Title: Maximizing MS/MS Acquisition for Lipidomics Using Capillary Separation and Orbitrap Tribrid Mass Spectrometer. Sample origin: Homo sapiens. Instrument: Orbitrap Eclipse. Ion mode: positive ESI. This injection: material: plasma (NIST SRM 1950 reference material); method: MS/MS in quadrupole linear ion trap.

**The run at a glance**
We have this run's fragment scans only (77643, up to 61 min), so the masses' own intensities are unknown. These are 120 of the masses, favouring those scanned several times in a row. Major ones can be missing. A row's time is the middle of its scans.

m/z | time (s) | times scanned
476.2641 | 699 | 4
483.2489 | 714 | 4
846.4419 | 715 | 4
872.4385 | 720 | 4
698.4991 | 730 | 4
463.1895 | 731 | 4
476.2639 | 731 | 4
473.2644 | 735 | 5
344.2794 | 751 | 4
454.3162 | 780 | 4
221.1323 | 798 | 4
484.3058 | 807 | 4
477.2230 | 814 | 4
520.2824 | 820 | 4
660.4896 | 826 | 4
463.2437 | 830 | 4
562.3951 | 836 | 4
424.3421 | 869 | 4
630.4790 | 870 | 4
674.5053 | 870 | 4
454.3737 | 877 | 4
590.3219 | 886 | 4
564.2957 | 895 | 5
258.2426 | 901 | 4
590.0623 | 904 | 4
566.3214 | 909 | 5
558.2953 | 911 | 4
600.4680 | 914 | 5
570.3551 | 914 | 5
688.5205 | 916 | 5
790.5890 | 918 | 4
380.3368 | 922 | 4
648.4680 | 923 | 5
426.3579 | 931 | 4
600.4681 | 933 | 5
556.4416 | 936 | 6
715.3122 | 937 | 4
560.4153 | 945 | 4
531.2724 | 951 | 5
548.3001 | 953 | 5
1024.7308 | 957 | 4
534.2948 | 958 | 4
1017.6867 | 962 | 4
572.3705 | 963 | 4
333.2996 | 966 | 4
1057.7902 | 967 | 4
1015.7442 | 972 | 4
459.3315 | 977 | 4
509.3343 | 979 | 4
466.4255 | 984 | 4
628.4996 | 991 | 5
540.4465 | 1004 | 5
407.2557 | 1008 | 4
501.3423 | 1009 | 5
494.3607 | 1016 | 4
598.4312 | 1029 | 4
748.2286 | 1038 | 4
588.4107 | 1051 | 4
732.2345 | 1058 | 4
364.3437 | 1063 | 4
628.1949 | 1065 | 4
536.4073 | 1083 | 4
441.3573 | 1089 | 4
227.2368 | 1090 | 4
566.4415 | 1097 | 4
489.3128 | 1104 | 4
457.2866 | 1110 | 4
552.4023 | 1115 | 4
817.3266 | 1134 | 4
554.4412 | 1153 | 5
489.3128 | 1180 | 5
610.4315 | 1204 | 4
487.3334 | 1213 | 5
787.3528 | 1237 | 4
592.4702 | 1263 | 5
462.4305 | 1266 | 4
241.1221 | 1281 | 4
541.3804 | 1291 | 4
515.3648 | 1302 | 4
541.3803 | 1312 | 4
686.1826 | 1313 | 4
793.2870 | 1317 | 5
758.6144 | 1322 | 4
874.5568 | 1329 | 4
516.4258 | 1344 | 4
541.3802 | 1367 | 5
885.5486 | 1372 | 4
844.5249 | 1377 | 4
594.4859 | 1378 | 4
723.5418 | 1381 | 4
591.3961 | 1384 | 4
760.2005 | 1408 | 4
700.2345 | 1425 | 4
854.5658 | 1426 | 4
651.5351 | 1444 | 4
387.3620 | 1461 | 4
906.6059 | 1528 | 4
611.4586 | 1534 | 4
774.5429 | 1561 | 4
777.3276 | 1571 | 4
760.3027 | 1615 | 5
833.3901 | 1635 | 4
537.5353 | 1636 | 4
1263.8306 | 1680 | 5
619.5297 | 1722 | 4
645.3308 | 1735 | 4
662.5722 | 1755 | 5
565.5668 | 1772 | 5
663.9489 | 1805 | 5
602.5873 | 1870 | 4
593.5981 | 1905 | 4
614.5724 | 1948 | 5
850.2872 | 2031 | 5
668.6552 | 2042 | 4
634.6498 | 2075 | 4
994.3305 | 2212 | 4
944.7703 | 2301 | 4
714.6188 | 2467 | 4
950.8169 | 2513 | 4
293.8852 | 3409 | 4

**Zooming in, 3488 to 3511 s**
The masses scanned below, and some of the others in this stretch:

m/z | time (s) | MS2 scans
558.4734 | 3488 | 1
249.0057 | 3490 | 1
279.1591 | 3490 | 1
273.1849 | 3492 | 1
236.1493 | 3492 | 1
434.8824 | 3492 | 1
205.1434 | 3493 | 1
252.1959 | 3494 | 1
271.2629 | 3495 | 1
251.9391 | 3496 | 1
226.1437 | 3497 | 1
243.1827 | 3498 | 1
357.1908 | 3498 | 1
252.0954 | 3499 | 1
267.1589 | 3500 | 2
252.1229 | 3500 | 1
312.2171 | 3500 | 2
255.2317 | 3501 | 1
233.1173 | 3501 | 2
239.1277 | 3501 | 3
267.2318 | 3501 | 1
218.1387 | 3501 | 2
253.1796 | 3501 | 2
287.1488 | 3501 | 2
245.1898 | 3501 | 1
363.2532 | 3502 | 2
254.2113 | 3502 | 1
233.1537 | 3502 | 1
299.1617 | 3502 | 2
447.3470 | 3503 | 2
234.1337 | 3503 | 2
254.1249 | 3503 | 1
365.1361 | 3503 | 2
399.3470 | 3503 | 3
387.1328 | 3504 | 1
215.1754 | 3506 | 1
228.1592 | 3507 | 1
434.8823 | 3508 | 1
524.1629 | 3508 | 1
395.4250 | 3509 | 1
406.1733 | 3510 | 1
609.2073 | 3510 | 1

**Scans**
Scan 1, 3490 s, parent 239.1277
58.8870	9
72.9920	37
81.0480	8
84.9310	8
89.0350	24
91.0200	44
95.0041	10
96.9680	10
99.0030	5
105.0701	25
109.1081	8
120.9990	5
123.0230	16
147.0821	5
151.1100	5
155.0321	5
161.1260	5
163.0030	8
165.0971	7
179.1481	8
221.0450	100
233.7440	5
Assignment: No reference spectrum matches. No confident formula.

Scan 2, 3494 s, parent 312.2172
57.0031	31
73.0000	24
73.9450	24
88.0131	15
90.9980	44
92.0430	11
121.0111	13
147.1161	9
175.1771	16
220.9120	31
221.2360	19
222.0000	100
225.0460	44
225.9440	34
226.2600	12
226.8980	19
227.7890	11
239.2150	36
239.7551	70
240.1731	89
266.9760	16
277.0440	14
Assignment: Ion formula probably C17H30NO4+. Much of the strong signal is not assigned to this ion.

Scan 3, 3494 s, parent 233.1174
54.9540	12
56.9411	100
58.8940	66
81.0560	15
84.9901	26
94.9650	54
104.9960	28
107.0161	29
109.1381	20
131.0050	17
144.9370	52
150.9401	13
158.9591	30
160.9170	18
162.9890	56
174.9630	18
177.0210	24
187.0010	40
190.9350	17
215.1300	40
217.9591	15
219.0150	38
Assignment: Ion formula probably C14H17O3+. This ion alone may not settle the call. Much of the strong signal is not assigned to this ion.

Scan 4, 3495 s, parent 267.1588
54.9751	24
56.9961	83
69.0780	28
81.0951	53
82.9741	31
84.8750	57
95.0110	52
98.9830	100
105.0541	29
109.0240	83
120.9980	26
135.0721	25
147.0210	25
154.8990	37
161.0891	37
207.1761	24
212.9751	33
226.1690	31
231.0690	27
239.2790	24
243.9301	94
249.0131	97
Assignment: Ion formula probably C15H23O4+. Much of the strong signal is not assigned to this ion.

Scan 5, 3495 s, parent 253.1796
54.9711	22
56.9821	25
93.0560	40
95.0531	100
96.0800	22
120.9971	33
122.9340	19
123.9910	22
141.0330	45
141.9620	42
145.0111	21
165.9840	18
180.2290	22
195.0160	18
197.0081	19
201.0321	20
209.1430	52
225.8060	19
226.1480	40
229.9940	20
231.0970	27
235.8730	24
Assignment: Ion formula probably C15H25O3+. This ion alone may not settle the call. Much of the strong signal is not assigned to this ion.

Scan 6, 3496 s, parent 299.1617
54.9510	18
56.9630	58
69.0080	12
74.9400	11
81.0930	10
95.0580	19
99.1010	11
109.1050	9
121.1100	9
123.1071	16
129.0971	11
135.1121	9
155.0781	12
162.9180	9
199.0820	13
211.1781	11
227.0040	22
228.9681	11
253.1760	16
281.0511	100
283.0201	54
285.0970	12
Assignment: Ion formula probably C17H24NaO3+. This ion alone may not settle the call.

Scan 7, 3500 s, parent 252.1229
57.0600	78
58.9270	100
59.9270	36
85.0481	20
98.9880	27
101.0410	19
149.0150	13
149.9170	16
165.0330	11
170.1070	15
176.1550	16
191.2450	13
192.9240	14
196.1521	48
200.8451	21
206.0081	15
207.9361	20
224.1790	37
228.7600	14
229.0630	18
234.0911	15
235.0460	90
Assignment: Ion formula probably C13H18NO4+. Much of the strong signal is not assigned to this ion.

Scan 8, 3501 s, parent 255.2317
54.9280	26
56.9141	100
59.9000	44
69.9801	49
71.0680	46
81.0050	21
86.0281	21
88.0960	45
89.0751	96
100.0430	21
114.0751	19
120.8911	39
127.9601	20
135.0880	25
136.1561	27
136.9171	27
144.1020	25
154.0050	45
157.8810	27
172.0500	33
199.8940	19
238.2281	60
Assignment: Ion formula probably C16H31O2+. Much of the strong signal is not assigned to this ion.

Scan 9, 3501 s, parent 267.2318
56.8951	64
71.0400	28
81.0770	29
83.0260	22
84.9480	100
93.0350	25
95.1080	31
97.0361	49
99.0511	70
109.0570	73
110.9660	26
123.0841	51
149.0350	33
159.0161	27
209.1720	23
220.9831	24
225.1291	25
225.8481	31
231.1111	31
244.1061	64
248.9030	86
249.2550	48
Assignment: Ion formula probably C17H31O2+. Much of the strong signal is not assigned to this ion.

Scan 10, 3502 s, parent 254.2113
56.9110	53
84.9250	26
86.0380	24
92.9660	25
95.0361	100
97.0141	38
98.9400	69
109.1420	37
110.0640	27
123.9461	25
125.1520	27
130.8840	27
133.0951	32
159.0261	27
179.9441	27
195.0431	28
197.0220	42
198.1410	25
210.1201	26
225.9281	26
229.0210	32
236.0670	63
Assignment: Ion formula probably C15H28NO2+. Much of the strong signal is not assigned to this ion.

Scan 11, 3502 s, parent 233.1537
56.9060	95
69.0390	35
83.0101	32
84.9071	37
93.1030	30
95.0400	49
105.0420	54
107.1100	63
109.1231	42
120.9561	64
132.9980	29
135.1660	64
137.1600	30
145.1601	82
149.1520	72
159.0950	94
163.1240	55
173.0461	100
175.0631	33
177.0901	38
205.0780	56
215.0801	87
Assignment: Ion formula probably C15H21O2+. This scan alone may not settle the call. Much of the strong signal is not assigned to this ion.

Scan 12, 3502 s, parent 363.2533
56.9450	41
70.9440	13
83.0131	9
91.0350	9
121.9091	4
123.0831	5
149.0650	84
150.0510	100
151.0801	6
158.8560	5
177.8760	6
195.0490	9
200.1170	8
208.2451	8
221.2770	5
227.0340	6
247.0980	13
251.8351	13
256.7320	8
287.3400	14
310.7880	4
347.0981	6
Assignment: Ion formula probably C22H35O4+. This scan alone may not settle the call. Much of the strong signal is not assigned to this ion.

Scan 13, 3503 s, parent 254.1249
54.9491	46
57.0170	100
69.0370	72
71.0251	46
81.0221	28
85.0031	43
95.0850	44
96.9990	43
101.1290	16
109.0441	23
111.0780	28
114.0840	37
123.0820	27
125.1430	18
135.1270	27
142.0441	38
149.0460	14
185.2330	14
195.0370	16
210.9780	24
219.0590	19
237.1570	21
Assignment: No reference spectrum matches. No confident formula.

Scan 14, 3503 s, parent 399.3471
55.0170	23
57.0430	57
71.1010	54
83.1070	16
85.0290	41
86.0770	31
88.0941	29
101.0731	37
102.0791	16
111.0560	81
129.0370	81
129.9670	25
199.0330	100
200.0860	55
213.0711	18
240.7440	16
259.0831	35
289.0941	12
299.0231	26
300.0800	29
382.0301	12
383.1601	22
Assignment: Ion formula probably C24H47O4+. Much of the strong signal is not assigned to this ion.

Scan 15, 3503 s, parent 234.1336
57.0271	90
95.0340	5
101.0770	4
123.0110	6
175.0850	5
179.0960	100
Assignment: Ion formula probably C10H20NO5+. Much of the strong signal is not assigned to this ion.

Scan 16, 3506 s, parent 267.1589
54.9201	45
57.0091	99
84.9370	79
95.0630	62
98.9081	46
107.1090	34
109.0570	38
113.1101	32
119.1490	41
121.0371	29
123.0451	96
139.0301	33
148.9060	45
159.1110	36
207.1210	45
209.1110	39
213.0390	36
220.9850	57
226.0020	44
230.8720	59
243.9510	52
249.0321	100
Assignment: Ion formula probably C15H23O4+. Much of the strong signal is not assigned to this ion.

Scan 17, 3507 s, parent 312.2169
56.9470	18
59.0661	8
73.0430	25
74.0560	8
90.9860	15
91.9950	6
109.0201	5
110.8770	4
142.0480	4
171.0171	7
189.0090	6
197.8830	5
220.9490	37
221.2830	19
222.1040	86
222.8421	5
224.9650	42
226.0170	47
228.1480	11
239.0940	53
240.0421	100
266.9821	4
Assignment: Ion formula probably C17H30NO4+. Much of the strong signal is not assigned to this ion.

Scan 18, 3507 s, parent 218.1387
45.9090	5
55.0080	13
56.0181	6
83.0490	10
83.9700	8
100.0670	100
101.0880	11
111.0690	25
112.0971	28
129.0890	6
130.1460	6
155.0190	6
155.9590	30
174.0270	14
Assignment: Ion formula probably C10H20NO4+. Much of the strong signal is not assigned to this ion.

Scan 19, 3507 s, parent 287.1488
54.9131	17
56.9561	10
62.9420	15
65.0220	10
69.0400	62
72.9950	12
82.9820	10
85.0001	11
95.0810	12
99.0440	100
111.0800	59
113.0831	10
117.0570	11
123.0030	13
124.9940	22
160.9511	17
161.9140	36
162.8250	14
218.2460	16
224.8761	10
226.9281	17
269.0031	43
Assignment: Ion formula probably C14H23O6+. Much of the strong signal is not assigned to this ion.

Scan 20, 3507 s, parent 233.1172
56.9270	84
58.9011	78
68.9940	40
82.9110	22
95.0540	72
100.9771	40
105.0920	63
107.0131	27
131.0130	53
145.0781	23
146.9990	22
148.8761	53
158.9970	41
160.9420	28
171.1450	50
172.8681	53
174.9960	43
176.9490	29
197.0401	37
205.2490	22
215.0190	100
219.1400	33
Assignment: Ion formula probably C14H17O3+. Much of the strong signal is not assigned to this ion.

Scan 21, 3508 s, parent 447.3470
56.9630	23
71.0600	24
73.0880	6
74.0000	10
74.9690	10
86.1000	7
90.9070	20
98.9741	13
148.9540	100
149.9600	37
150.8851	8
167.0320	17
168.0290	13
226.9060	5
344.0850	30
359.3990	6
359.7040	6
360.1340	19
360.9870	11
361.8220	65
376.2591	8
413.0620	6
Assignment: Ion formula probably C28H47O4+. Much of the strong signal is not assigned to this ion.

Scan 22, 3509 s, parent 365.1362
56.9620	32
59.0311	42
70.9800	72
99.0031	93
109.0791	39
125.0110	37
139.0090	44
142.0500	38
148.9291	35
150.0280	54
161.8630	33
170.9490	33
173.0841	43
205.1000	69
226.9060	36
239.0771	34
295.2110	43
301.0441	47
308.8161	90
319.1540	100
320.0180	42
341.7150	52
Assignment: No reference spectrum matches. No confident formula.

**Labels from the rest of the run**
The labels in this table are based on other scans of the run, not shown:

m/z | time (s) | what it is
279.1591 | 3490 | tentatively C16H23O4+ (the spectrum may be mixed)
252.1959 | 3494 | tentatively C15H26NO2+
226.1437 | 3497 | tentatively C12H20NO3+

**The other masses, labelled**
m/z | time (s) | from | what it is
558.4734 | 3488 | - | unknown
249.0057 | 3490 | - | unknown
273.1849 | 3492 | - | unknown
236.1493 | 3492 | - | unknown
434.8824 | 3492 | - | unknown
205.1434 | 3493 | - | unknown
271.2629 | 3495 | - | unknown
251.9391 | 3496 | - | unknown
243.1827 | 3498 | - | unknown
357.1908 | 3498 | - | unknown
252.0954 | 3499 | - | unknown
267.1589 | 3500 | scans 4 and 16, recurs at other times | tentatively C15H23O4+ (the spectrum may be mixed) (perhaps background, or a peak's tail)
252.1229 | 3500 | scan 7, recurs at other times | tentatively C13H18NO4+ (the spectrum may be mixed) (perhaps background, or a peak's tail)
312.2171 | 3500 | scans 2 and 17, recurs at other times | tentatively C17H30NO4+ (the spectrum may be mixed) (perhaps background, or a peak's tail)
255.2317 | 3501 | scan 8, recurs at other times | tentatively C16H31O2+ (the spectrum may be mixed) (perhaps background, or a peak's tail)
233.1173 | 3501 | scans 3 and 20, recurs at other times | tentatively C14H17O3+ (the spectrum may be mixed) (perhaps background, or a peak's tail)
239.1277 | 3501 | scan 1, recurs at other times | unknown (perhaps background, or a peak's tail)
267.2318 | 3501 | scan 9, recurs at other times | tentatively C17H31O2+ (the spectrum may be mixed) (perhaps background, or a peak's tail)
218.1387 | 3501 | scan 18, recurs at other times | tentatively C10H20NO4+ (the spectrum may be mixed) (perhaps background, or a peak's tail)
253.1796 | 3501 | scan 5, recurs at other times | tentatively C15H25O3+ (the spectrum may be mixed) (perhaps background, or a peak's tail)
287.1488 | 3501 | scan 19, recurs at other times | tentatively C14H23O6+ (the spectrum may be mixed) (perhaps background, or a peak's tail)
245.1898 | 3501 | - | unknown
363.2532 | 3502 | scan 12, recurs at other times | tentatively C22H35O4+ (the spectrum may be mixed) (perhaps background, or a peak's tail)
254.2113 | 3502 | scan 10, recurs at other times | tentatively C15H28NO2+ (the spectrum may be mixed) (perhaps background, or a peak's tail)
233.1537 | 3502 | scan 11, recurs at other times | tentatively C15H21O2+ (the spectrum may be mixed) (perhaps background, or a peak's tail)
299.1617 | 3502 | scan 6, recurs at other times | tentatively C17H24NaO3+ (perhaps background, or a peak's tail)
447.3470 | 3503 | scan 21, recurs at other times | tentatively C28H47O4+ (the spectrum may be mixed) (perhaps background, or a peak's tail)
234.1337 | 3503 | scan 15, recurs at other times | tentatively C10H20NO5+ (the spectrum may be mixed) (perhaps background, or a peak's tail)
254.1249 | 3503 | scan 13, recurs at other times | unknown (perhaps background, or a peak's tail)
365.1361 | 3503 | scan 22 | unknown
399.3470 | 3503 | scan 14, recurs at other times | tentatively C24H47O4+ (the spectrum may be mixed) (perhaps background, or a peak's tail)
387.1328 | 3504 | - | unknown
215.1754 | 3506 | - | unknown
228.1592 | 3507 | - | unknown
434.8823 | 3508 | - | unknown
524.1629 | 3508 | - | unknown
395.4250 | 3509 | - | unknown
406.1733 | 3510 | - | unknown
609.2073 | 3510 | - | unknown